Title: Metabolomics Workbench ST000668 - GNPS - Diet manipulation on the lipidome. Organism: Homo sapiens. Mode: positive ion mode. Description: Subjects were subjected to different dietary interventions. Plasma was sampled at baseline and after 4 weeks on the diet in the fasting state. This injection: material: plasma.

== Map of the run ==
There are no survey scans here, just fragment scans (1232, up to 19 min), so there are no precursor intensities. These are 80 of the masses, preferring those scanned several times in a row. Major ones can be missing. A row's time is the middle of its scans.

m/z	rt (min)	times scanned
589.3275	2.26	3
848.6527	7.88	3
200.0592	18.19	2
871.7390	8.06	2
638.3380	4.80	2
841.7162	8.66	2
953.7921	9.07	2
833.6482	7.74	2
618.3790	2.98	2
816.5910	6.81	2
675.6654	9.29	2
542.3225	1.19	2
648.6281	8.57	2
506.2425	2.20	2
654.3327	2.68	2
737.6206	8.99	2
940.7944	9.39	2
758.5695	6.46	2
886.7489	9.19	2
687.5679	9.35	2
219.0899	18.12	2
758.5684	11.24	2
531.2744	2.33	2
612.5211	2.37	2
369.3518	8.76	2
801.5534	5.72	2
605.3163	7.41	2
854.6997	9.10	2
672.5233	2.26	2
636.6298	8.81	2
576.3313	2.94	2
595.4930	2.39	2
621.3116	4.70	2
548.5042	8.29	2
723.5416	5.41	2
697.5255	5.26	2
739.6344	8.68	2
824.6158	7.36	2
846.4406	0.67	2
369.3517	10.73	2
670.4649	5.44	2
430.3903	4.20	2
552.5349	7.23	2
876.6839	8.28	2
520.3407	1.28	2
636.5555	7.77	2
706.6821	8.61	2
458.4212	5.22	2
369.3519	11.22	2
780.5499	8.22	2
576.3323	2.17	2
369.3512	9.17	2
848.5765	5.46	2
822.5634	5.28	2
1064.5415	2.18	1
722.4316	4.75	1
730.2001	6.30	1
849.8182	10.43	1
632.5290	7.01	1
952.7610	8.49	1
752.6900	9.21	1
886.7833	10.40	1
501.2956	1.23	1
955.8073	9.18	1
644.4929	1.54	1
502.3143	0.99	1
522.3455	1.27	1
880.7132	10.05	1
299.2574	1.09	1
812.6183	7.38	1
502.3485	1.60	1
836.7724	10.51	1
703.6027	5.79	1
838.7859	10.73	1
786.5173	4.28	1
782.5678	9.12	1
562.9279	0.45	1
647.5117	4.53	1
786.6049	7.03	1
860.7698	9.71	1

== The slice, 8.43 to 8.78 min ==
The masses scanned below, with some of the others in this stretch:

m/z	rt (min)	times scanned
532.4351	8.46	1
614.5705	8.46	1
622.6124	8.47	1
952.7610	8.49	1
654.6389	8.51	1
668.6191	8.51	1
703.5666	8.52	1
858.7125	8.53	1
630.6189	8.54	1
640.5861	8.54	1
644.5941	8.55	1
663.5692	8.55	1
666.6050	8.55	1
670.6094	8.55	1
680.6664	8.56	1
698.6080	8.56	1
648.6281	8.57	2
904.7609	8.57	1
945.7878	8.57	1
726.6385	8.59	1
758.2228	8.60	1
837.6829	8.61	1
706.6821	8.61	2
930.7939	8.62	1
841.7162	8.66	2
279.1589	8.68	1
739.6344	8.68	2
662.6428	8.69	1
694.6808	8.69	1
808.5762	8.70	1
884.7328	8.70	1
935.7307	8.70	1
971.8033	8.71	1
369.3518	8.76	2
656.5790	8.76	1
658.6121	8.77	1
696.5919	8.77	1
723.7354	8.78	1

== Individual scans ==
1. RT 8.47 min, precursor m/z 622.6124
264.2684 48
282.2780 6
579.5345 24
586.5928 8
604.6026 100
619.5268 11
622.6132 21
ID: Assigned product ions: 604.6026 C40H78NO2+, 586.5928 C40H76NO+, 282.2780 C18H36NO+, 264.2684 C18H34N+. ceramide; Cer 18:1;O2/22:0; C40H79NO3; [M+H]+. Double-bond positions are not determined.

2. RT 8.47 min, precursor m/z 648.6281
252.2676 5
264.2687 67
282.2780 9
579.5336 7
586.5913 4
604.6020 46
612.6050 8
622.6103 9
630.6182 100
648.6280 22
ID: Assigned product ions: 630.6182 C42H80NO2+, 264.2687 C18H34N+. Fragments are those of a ceramide. Mass fits Cer 18:1;O2/24:1, C42H81NO3, as [M+H]+. Double-bond positions are not determined.

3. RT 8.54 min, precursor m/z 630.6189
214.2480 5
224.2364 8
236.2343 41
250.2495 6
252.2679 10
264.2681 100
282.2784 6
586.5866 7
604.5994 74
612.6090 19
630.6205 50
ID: Elutes with scan 2, and the two masses fit one molecule, C42H81NO3, as [M+H]+ there and [M+H-H2O]+ here. The ion is then C42H80NO2+.

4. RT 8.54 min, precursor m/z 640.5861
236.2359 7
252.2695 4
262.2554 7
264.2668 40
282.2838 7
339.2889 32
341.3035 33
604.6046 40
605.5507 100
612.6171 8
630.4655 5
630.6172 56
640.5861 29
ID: Peaks explained: 605.5507 C39H73O4+, 341.3035 C21H41O3+, 339.2889 C21H39O3+, 264.2668 C18H34N+, 252.2695 C17H34N+, 236.2359 C16H30N+. Ion formula C39H78NO5+; adduct and structure open. (p = 1.00)

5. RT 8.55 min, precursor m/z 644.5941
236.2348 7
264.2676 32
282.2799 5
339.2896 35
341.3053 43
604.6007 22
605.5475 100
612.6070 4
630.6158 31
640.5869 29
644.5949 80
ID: Comes out with scan 1, and together they fit one molecule, C40H79NO3, as [M+H]+ there and [M+Na]+ here. The ion is then C40H79NNaO3+.

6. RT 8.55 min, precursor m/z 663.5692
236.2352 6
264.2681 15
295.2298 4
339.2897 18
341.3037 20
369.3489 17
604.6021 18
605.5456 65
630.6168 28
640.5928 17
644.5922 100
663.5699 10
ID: Best ion formula, uncertain: C45H75O3+. A better scan would help confirm this. Much of the strong signal is not assigned to this ion.

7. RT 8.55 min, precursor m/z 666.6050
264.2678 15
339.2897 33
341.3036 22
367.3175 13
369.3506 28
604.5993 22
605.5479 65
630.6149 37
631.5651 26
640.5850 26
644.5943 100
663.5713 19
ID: Likely inorganic or metal-containing ion. (p = 0.80)

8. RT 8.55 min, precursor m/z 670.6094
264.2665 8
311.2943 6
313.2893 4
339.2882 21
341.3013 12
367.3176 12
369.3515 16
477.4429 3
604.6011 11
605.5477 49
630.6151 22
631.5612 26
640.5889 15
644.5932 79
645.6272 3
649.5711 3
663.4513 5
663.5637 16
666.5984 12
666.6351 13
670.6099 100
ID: Elutes with scan 2, and together they fit one molecule, C42H81NO3, as [M+H]+ there and [M+Na]+ here. That would make the ion C42H81NNaO3+.

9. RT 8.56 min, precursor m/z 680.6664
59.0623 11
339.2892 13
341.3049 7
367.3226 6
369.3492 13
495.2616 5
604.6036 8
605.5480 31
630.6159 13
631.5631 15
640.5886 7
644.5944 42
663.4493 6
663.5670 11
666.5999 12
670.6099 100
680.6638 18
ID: Likely inorganic or metal-containing ion. A better scan would help confirm this. (p = 0.75)

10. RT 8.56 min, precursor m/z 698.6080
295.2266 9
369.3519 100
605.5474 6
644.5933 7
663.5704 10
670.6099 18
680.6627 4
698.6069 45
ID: Assigned ions: 670.6099 C44H80NO3+, 663.5704 C45H75O3+, 369.3519 C27H45+, 295.2266 C18H31O3+. Likely formula C45H76O4 ([M+NH4]+, ion C45H80NO4+). (p = 0.95)

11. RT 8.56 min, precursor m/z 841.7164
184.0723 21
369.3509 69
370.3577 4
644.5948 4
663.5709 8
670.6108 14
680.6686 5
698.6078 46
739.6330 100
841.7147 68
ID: Peaks explained: 739.6330 C45H88O5P+, 369.3509 C27H45+. A weak lead: SM 44:2;O2, C49H97N2O6P, [M+H]+. (p = 0.50)

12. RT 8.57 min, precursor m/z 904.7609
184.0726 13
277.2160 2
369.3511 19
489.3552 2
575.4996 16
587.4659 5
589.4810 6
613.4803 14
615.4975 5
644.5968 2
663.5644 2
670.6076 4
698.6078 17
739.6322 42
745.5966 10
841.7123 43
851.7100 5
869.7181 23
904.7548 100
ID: Mass differences fit H2O + NH3 to 869.7181. Best ion formula, uncertain: C55H102NO8+. A better scan would help confirm this. (p = 0.89)

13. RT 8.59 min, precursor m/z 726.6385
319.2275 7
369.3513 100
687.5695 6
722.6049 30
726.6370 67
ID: Best ion formula, uncertain: C47H84NO4+. A better scan would help confirm this. (p = 0.64)

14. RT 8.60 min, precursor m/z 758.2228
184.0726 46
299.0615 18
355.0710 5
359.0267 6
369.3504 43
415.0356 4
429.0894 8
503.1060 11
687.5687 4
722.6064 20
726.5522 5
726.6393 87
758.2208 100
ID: Likely siloxane background ion. A better scan would help confirm this. (p = 0.93)

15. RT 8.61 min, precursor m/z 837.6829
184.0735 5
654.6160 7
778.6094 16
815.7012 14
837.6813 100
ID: Mass differences fit C3H9N to 778.6094. Probably SM 42:1;O2, C47H95N2O6P, as [M+Na]+. (p = 0.82)

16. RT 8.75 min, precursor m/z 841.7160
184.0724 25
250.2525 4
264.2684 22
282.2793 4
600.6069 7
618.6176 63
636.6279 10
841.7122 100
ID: Assigned product ions: 636.6279 C41H82NO3+, 618.6176 C41H80NO2+, 264.2684 C18H34N+, 184.0724 C5H15NO4P+. Best ion formula, uncertain: C49H98N2O6P+. (p = 0.65)

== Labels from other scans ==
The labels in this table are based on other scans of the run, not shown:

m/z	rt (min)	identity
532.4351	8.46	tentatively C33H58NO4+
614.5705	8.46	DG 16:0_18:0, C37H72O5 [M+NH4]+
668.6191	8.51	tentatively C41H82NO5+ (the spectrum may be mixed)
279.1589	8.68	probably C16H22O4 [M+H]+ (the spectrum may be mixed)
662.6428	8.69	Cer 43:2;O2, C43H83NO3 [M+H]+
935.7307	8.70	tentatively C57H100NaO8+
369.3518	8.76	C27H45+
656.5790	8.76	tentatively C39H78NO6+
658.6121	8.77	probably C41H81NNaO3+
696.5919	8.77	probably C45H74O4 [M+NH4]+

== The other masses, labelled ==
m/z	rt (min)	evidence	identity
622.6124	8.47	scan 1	Cer 18:1;O2/22:0, C40H79NO3 [M+H]+
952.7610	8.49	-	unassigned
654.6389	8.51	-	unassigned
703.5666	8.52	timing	probably [M+Na]+ of the molecule that gives 698.6080 (C45H76O4)
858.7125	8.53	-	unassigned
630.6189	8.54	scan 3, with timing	probably [M+H-H2O]+ of the molecule that gives 648.6281 (Cer 18:1;O2/24:1)
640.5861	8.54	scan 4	C39H78NO5+
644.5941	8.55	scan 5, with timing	probably [M+Na]+ of the molecule that gives 622.6124 (Cer 18:1;O2/22:0)
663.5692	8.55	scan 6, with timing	probably [M+H-H2O]+ of the molecule that gives 698.6080 (C45H76O4)
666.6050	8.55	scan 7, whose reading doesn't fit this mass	unassigned
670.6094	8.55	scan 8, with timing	probably [M+Na]+ of the molecule that gives 648.6281 (Cer 18:1;O2/24:1)
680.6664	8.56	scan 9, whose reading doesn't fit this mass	unassigned
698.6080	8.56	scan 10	probably C45H76O4 [M+NH4]+
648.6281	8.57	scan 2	Cer 18:1;O2/24:1, C42H81NO3 [M+H]+
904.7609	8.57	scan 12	tentatively C55H102NO8+
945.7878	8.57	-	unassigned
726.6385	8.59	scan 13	tentatively C47H84NO4+
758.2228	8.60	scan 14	probably a siloxane background ion
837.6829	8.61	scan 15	likely SM 42:1;O2, C47H95N2O6P [M+Na]+
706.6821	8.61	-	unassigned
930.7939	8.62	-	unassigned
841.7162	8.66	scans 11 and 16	tentatively SM 44:2;O2, C49H97N2O6P [M+H]+
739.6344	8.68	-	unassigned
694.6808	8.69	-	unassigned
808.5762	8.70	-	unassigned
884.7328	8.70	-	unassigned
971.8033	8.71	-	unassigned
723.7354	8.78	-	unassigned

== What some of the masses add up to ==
- At 8.47 min, 2 masses probably come from one molecule, Cer 18:1;O2/22:0 (C40H79NO3): 622.6124 [M+H]+ and 644.5941 [M+Na]+.
- At 8.56 min, 3 masses probably come from one molecule, C45H76O4: 698.6080 [M+NH4]+, 703.5666 [M+Na]+ and 663.5692 [M+H-H2O]+.
- At 8.57 min, 3 masses probably come from one molecule, Cer 18:1;O2/24:1 (C42H81NO3): 648.6281 [M+H]+, 670.6094 [M+Na]+ and 630.6189 [M+H-H2O]+.